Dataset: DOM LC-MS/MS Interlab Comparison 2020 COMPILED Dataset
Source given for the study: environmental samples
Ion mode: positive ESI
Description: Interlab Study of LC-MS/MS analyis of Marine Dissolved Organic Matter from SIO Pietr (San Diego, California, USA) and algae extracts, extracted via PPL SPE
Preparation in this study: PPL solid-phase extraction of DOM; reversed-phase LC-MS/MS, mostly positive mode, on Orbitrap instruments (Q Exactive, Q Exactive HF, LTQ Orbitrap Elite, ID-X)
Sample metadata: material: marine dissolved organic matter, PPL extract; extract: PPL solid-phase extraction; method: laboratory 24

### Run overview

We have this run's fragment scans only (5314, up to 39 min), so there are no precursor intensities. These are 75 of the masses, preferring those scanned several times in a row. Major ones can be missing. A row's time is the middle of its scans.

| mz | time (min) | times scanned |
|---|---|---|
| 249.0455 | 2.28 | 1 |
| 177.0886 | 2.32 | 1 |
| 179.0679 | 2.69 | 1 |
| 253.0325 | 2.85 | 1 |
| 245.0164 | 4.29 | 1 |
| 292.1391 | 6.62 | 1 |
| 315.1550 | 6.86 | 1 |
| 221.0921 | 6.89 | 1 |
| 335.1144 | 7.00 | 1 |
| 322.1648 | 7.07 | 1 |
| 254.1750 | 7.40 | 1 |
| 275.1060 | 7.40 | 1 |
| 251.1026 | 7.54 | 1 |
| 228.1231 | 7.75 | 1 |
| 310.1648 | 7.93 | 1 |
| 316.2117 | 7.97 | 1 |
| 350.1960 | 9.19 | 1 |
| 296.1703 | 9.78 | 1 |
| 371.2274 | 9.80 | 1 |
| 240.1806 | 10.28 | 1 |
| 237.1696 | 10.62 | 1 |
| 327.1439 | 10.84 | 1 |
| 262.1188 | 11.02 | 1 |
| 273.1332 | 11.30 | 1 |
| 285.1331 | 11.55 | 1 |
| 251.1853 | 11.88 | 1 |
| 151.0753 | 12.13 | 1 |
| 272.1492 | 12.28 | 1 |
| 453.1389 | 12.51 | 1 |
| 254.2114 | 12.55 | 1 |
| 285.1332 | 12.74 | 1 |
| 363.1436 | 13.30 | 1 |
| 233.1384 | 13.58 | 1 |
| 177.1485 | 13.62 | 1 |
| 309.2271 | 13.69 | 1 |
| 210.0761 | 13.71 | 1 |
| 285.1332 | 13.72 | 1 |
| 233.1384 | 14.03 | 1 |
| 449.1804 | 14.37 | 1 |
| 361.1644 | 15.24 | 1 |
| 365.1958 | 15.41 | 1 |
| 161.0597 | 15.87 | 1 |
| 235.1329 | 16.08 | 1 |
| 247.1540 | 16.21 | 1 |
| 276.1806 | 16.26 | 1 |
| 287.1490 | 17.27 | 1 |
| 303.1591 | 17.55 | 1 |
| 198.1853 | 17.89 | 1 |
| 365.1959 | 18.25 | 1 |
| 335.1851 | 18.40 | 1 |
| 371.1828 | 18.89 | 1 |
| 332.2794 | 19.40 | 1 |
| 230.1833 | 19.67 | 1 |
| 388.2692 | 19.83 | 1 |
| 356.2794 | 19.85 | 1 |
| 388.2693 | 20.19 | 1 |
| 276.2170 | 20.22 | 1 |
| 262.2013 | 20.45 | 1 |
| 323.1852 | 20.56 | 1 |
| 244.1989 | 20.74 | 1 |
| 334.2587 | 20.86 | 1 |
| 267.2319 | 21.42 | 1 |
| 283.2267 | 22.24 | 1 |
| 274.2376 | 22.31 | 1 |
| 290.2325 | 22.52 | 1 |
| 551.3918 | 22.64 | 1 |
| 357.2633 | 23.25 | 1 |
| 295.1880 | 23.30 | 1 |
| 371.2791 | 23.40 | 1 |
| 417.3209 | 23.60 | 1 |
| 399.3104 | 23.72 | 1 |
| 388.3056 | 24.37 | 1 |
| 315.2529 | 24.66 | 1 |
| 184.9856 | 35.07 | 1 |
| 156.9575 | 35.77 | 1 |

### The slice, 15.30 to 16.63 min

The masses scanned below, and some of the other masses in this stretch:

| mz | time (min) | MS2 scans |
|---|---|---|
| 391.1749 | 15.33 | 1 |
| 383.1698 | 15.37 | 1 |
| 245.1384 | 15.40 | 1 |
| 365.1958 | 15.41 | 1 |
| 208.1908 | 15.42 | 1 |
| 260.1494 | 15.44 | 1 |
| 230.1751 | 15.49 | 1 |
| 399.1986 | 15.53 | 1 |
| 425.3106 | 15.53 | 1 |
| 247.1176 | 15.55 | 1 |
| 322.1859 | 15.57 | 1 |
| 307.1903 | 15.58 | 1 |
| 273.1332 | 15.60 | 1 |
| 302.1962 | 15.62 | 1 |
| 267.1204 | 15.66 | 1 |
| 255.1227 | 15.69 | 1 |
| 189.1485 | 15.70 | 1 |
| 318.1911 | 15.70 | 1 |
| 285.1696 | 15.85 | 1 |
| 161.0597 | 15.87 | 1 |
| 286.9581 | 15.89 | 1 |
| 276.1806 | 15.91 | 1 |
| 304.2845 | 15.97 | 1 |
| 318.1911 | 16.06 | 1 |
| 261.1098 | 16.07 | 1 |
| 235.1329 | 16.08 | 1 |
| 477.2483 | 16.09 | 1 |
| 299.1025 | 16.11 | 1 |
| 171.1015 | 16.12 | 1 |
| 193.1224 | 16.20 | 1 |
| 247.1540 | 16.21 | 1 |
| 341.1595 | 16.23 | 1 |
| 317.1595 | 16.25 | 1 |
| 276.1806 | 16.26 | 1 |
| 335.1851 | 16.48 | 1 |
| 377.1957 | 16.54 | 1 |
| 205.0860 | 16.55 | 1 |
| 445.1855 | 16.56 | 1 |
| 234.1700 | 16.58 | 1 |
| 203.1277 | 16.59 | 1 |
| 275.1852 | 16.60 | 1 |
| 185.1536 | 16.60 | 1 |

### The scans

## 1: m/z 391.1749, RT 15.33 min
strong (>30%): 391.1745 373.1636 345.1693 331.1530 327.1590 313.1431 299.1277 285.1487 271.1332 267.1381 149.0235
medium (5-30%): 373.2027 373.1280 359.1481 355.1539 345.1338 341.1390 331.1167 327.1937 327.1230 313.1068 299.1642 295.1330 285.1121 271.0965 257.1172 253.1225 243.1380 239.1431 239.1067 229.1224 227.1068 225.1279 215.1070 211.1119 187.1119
C21H27O7+; most likely C21H26O7 as [M+H]+. No structure assigned.
Peaks:
- 149.0235 C8H5O3+
- 187.1119 C13H15O+
- 211.1119 C15H15O+
- 215.1070 C14H15O2+
- 225.1279 C16H17O+
- 227.1068 C15H15O2+
- 229.1224 C15H17O2+
- 239.1067 C16H15O2+
- 239.1431 C17H19O+
- 243.1380 C16H19O2+
- 253.1225 C17H17O2+
- 257.1172 C16H17O3+
- 267.1381 C18H19O2+
- 271.0965 C16H15O4+
- 271.1332 C17H19O3+
- 285.1121 C17H17O4+
- 285.1487 C18H21O3+
- 295.1330 C19H19O3+
- 299.1277 C18H19O4+ (loss of C3H8O3)
- 299.1642 C19H23O3+ (loss of C2H4O4)
- 313.1068 C18H17O5+
- 313.1431 C19H21O4+ (loss of C2H6O3)
- 327.1230 C19H19O5+
- 327.1590 C20H23O4+ (loss of CH2O2 + H2O)
- 341.1390 C20H21O5+
- 345.1338 C19H21O6+ (loss of C2H6O)
- 345.1693 C20H25O5+ (loss of CH2O2)
- 355.1539 C21H23O5+ (loss of 2 H2O)
- 359.1481 C20H23O6+ (loss of CH4O)
- 391.1745 C21H27O7+ (precursor)

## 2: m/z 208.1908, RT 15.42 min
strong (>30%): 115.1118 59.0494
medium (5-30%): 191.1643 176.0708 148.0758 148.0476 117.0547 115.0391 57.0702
C10H26NO3+; most likely C10H22O3 as [M+NH4]+. No structure assigned. Class: Organooxygen compounds.
Peaks:
- 57.0702 C4H9+
- 59.0494 C3H7O+
- 115.1118 C7H15O+
- 191.1643 C10H23O3+ (loss of NH3)

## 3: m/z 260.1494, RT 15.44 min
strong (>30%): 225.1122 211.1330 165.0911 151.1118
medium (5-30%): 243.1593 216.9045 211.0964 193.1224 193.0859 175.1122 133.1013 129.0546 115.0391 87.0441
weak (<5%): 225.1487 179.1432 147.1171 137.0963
Composition C12H22NO5+; not identified further.
Peaks:
- 87.0441 C4H7O2+
- 115.0391 C5H7O3+
- 129.0546 C6H9O3+
- 133.1013 C10H13+
- 137.0963 C9H13O+
- 147.1171 C11H15+
- 151.1118 C10H15O+
- 165.0911 C10H13O2+
- 193.0859 C11H13O3+
- 211.0964 C11H15O4+
- 225.1122 C12H17O4+ (loss of H2O + NH3)

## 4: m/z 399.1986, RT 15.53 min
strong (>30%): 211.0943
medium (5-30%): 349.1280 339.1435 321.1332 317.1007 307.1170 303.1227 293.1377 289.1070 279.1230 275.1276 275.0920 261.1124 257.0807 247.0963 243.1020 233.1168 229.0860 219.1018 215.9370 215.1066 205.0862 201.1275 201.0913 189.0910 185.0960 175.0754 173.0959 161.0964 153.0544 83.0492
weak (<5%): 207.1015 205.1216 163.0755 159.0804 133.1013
Ion formula probably C18H32NaO8+. This ion alone may not settle the call.
Peaks:
- 83.0492 C5H7O+
- 133.1013 C10H13+
- 153.0544 C8H9O3+
- 159.0804 C11H11O+
- 161.0964 C11H13O+
- 163.0755 C10H11O2+
- 173.0959 C12H13O+
- 175.0754 C11H11O2+
- 185.0960 C13H13O+
- 189.0910 C12H13O2+
- 201.0913 C13H13O2+
- 201.1275 C14H17O+
- 205.0862 C12H13O3+
- 205.1216 C13H17O2+
- 207.1015 C12H15O3+
- 211.0943 C9H16NaO4+
- 215.1066 C14H15O2+
- 219.1018 C13H15O3+
- 243.1020 C15H15O3+
- 261.1124 C15H17O4+
- 275.1276 C16H19O4+
- 279.1230 C15H19O5+
- 293.1377 C16H21O5+

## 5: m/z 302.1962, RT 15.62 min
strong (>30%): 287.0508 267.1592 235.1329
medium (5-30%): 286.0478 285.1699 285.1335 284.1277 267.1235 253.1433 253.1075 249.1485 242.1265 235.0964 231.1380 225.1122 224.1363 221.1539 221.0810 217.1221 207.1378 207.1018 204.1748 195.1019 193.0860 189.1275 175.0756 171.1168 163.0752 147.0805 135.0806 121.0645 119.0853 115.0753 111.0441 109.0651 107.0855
C15H28NO5+; most likely C15H24O5 as [M+NH4]+. No structure assigned.
Peaks:
- 107.0855 C8H11+
- 109.0651 C7H9O+
- 111.0441 C6H7O2+
- 115.0753 C6H11O2+
- 119.0853 C9H11+
- 121.0645 C8H9O+
- 135.0806 C9H11O+
- 147.0805 C10H11O+
- 163.0752 C10H11O2+
- 171.1168 C13H15+
- 189.1275 C13H17O+
- 204.1748 C14H22N+
- 207.1018 C12H15O3+
- 207.1378 C13H19O2+
- 217.1221 C14H17O2+
- 221.1539 C14H21O2+
- 225.1122 C12H17O4+
- 231.1380 C15H19O2+
- 235.1329 C14H19O3+
- 249.1485 C15H21O3+ (loss of 2 H2O + NH3)
- 253.1433 C14H21O4+
- 267.1592 C15H23O4+ (loss of H2O + NH3)
- 285.1699 C15H25O5+ (loss of NH3)

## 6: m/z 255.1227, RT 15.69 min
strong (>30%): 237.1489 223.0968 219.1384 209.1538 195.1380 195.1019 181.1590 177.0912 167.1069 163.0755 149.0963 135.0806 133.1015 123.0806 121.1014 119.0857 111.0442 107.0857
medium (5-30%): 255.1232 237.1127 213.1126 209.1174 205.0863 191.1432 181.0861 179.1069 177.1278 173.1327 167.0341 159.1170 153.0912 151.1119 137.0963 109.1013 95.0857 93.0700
Composition C13H19O5+; not identified further. This scan alone may not settle the call.
Peaks:
- 93.0700 C7H9+
- 95.0857 C7H11+
- 107.0857 C8H11+
- 109.1013 C8H13+
- 111.0442 C6H7O2+
- 119.0857 C9H11+
- 121.1014 C9H13+
- 123.0806 C8H11O+
- 133.1015 C10H13+
- 135.0806 C9H11O+
- 137.0963 C9H13O+
- 149.0963 C10H13O+
- 151.1119 C10H15O+
- 153.0912 C9H13O2+
- 159.1170 C12H15+ (loss of CH4O5)
- 163.0755 C10H11O2+ (loss of C3H8O3)
- 167.0341 C8H7O4+ (loss of C5H12O)
- 167.1069 C10H15O2+ (loss of C3H4O3)
- 177.0912 C11H13O2+ (loss of C2H6O3)
- 177.1278 C12H17O+ (loss of CH2O4)
- 179.1069 C11H15O2+ (loss of C2H4O3)
- 181.0861 C10H13O3+ (loss of C3H6O2)
- 195.1019 C11H15O3+ (loss of C2H4O2)
- 205.0863 C12H13O3+
- 209.1174 C12H17O3+ (loss of CH2O2)
- 213.1126 C11H17O4+ (loss of C2H2O)
- 223.0968 C12H15O4+ (loss of CH4O)
- 237.1127 C13H17O4+ (loss of H2O)
- 255.1232 C13H19O5+ (precursor)

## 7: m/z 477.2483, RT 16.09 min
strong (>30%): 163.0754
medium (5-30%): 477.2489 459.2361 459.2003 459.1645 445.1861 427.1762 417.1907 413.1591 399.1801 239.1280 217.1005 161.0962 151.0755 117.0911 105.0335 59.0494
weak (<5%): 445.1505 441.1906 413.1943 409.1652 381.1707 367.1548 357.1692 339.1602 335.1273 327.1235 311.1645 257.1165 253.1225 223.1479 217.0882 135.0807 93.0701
Composition C26H37O8+; not identified further.
Peaks:
- 59.0494 C3H7O+
- 93.0701 C7H9+
- 105.0335 C7H5O+
- 117.0911 C6H13O2+
- 135.0807 C9H11O+
- 151.0755 C9H11O2+
- 161.0962 C11H13O+
- 163.0754 C10H11O2+
- 217.1005 C17H13+
- 223.1479 C17H19+
- 239.1280 C13H19O4+
- 253.1225 C17H17O2+
- 257.1165 C16H17O3+
- 311.1645 C20H23O3+
- 357.1692 C21H25O5+
- 381.1707 C23H25O5+
- 399.1801 C23H27O6+
- 417.1907 C23H29O7+ (loss of C3H8O)
- 477.2489 C26H37O8+ (precursor)

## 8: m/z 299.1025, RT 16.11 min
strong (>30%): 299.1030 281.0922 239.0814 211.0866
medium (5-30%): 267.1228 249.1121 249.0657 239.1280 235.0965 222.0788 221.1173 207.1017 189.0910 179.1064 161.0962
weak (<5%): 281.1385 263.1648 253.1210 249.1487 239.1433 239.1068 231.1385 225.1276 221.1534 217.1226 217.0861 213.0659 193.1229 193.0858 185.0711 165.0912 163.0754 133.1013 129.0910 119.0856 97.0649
C16H15N2O4+; most likely C16H14N2O4 as [M+H]+. No structure assigned.
Peaks:
- 97.0649 C6H9O+
- 119.0856 C9H11+
- 163.0754 C10H11O2+
- 185.0711 C11H9N2O+
- 189.0910 C12H13O2+
- 211.0866 C13H11N2O+ (loss of C3H4O3)
- 213.0659 C12H9N2O2+ (loss of C4H6O2)
- 217.0861 C13H13O3+ (loss of C3H2N2O)
- 239.0814 C14H11N2O2+ (loss of C2H4O2)
- 249.0657 C15H9N2O2+
- 281.0922 C16H13N2O3+ (loss of H2O)
- 299.1030 C16H15N2O4+ (precursor)

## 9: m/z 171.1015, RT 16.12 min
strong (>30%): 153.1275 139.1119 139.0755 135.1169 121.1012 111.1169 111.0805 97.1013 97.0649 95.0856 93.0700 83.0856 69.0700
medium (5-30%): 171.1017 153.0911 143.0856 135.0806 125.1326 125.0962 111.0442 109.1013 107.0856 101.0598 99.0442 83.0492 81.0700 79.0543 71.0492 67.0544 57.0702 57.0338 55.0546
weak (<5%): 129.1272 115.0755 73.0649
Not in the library, but it fragments like Allyl hexanoate (C=CCOC(=O)CCCCC) offset by +13.9793 = +O -H2. That gives C9H14O3 ([M+H]+). The formula is firmer than the structure.
Peaks:
- 55.0546 C4H7+
- 57.0338 C3H5O+
- 57.0702 C4H9+
- 67.0544 C5H7+
- 69.0700 C5H9+
- 71.0492 C4H7O+
- 73.0649 C4H9O+ (loss of C5H6O2)
- 79.0543 C6H7+ (loss of C3H8O3)
- 81.0700 C6H9+ (loss of C3H6O3)
- 83.0492 C5H7O+ (loss of C4H8O2)
- 83.0856 C6H11+ (loss of C3H4O3)
- 93.0700 C7H9+ (loss of C2H6O3)
- 95.0856 C7H11+ (loss of C2H4O3)
- 97.0649 C6H9O+ (loss of C3H6O2)
- 97.1013 C7H13+ (loss of C2H2O3)
- 99.0442 C5H7O2+ (loss of C4H8O)
- 101.0598 C5H9O2+ (loss of C4H6O)
- 111.0442 C6H7O2+ (loss of C3H8O)
- 111.0805 C7H11O+ (loss of C2H4O2)
- 115.0755 C6H11O2+ (loss of C3H4O)
- 125.0962 C8H13O+ (loss of CH2O2)
- 135.0806 C9H11O+ (loss of 2 H2O)
- 139.0755 C8H11O2+ (loss of CH4O)
- 153.0911 C9H13O2+ (loss of H2O)
- 171.1017 C9H15O3+ (precursor)

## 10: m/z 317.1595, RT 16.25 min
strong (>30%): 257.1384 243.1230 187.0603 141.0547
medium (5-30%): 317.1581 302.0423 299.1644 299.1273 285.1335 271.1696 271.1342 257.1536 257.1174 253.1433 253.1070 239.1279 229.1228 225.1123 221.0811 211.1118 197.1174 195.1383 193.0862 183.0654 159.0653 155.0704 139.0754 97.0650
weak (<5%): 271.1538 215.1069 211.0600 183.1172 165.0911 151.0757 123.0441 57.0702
C15H25O7+; most likely C15H24O7 as [M+H]+. No structure assigned.
Peaks:
- 57.0702 C4H9+
- 97.0650 C6H9O+
- 123.0441 C7H7O2+
- 139.0754 C8H11O2+
- 141.0547 C7H9O3+
- 151.0757 C9H11O2+
- 155.0704 C8H11O3+
- 159.0653 C7H11O4+
- 165.0911 C10H13O2+
- 183.0654 C9H11O4+
- 183.1172 C14H15+
- 187.0603 C8H11O5+
- 195.1383 C12H19O2+
- 197.1174 C11H17O3+
- 215.1069 C14H15O2+
- 221.0811 C12H13O4+
- 225.1123 C12H17O4+ (loss of C3H8O3)
- 239.1279 C13H19O4+ (loss of C2H6O3)
- 243.1230 C12H19O5+ (loss of C3H6O2)
- 253.1070 C13H17O5+
- 253.1433 C14H21O4+ (loss of CH2O2 + H2O)
- 257.1384 C13H21O5+ (loss of C2H4O2)
- 271.1538 C14H23O5+ (loss of CH2O2)
- 285.1335 C14H21O6+ (loss of CH4O)
- 317.1581 C15H25O7+ (precursor)

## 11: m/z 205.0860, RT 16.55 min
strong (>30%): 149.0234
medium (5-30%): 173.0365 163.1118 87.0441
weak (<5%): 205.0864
Composition C12H13O3+; not identified further.
Peaks:
- 87.0441 C4H7O2+
- 149.0234 C8H5O3+ (loss of C4H8)
- 205.0864 C12H13O3+ (precursor)

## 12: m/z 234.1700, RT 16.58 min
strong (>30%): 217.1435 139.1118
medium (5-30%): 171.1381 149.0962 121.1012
Composition C11H24NO4+; not identified further.
Peaks:
- 121.1012 C9H13+
- 139.1118 C9H15O+
- 149.0962 C10H13O+
- 171.1381 C10H19O2+ (loss of CH5NO2)
- 217.1435 C11H21O4+ (loss of NH3)

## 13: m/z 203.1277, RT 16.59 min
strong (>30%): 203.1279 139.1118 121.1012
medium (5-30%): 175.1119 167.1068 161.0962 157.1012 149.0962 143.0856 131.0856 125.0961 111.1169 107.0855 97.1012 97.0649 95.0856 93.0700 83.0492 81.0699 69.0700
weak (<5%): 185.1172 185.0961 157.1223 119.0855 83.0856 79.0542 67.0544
Level 3: C10H18O4 | [M+H]+ | Sebacic acid or isomer | C(CCCCC(=O)O)CCCC(=O)O Lipid shorthand: FA 10:1;O2. Compound class: Lipids and lipid-like molecules / Fatty Acyls.
Peaks:
- 67.0544 C5H7+
- 69.0700 C5H9+
- 79.0542 C6H7+
- 81.0699 C6H9+
- 83.0492 C5H7O+
- 93.0700 C7H9+
- 95.0856 C7H11+
- 97.0649 C6H9O+
- 97.1012 C7H13+
- 107.0855 C8H11+
- 111.1169 C8H15+ (loss of C2H4O4)
- 121.1012 C9H13+
- 131.0856 C10H11+
- 139.1118 C9H15O+ (loss of CH2O2 + H2O)
- 149.0962 C10H13O+ (loss of 3 H2O)
- 203.1279 C10H19O4+ (precursor)

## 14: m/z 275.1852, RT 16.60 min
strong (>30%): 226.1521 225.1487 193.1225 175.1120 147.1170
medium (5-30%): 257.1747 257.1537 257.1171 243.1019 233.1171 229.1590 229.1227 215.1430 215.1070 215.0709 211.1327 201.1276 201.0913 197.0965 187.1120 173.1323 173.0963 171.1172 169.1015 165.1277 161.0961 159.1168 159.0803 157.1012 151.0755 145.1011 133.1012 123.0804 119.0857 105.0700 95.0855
C14H27O5+; most likely C14H26O5 as [M+H]+. No structure assigned.
Peaks:
- 95.0855 C7H11+
- 105.0700 C8H9+
- 119.0857 C9H11+
- 123.0804 C8H11O+
- 133.1012 C10H13+
- 145.1011 C11H13+
- 147.1170 C11H15+
- 151.0755 C9H11O2+
- 157.1012 C12H13+
- 159.0803 C11H11O+
- 159.1168 C12H15+
- 161.0961 C11H13O+
- 165.1277 C11H17O+
- 171.1172 C13H15+
- 173.0963 C12H13O+
- 173.1323 C13H17+
- 175.1120 C12H15O+
- 187.1120 C13H15O+
- 193.1225 C12H17O2+
- 211.1327 C12H19O3+
- 225.1487 C13H21O3+
- 257.1747 C14H25O4+ (loss of H2O)

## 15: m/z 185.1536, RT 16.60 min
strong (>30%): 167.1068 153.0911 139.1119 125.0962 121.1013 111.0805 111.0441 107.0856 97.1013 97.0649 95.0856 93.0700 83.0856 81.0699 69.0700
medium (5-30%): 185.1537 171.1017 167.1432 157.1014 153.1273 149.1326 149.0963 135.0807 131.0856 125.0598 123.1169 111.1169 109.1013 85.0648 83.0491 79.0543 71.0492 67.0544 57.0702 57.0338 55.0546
C11H21O2+; most likely C11H20O2 as [M+H]+. No structure assigned.
Peaks:
- 55.0546 C4H7+
- 57.0338 C3H5O+
- 57.0702 C4H9+
- 67.0544 C5H7+
- 69.0700 C5H9+
- 71.0492 C4H7O+
- 79.0543 C6H7+
- 81.0699 C6H9+
- 83.0491 C5H7O+
- 83.0856 C6H11+
- 85.0648 C5H9O+
- 93.0700 C7H9+
- 95.0856 C7H11+ (loss of C4H10O2)
- 97.0649 C6H9O+ (loss of C5H12O)
- 97.1013 C7H13+ (loss of C4H8O2)
- 107.0856 C8H11+
- 109.1013 C8H13+ (loss of C3H8O2)
- 111.0805 C7H11O+ (loss of C4H10O)
- 111.1169 C8H15+ (loss of C3H6O2)
- 121.1013 C9H13+
- 123.1169 C9H15+ (loss of C2H6O2)
- 125.0962 C8H13O+ (loss of C3H8O)
- 139.1119 C9H15O+ (loss of C2H6O)
- 149.1326 C11H17+ (loss of 2 H2O)
- 153.1273 C10H17O+ (loss of CH4O)
- 167.1432 C11H19O+ (loss of H2O)
- 185.1537 C11H21O2+ (precursor)

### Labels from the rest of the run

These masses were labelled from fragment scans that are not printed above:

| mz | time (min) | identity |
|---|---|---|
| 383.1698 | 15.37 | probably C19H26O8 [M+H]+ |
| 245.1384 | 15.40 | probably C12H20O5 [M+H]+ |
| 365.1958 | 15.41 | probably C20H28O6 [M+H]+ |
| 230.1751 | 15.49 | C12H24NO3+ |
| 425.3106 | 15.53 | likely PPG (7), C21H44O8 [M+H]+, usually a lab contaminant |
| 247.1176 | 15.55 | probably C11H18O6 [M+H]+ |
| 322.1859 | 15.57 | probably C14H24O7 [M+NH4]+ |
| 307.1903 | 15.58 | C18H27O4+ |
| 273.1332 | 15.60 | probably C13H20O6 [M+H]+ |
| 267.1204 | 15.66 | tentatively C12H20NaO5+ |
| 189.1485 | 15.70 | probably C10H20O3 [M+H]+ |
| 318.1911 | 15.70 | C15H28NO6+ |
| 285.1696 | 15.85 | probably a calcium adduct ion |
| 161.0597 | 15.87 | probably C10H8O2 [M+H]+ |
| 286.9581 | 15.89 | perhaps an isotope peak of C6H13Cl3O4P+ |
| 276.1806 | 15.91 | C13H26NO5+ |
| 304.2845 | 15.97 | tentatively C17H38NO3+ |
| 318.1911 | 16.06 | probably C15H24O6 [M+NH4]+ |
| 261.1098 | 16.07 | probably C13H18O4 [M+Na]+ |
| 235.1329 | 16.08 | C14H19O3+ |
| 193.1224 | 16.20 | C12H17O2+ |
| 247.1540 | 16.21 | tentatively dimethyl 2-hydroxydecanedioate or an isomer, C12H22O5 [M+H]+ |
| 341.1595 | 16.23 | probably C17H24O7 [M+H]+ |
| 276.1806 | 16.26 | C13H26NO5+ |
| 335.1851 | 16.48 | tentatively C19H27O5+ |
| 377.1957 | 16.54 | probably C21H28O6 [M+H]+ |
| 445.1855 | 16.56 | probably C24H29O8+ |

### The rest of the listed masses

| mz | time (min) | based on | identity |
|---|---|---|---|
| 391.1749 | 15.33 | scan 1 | probably C21H26O7 [M+H]+ |
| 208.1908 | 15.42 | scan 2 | probably C10H22O3 [M+NH4]+ |
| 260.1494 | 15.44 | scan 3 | C12H22NO5+ |
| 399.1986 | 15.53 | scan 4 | tentatively C18H32NaO8+ |
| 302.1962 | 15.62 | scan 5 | probably C15H24O5 [M+NH4]+ |
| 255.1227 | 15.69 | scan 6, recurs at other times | probably C13H19O5+ (perhaps background, or a peak's tail) |
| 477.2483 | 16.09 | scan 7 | C26H37O8+ |
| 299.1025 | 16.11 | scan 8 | probably C16H14N2O4 [M+H]+ |
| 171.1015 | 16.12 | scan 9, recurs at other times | probably C9H14O3 [M+H]+ (perhaps background, or a peak's tail) |
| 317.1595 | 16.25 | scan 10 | probably C15H24O7 [M+H]+ |
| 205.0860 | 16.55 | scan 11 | C12H13O3+ |
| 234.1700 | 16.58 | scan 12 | C11H24NO4+ |
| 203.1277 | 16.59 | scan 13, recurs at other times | tentatively Sebacic acid or an isomer, C10H18O4 [M+H]+ (perhaps background, or a peak's tail) |
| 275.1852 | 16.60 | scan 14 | probably C14H26O5 [M+H]+ |
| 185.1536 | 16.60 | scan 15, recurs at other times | probably C11H20O2 [M+H]+ (perhaps background, or a peak's tail) |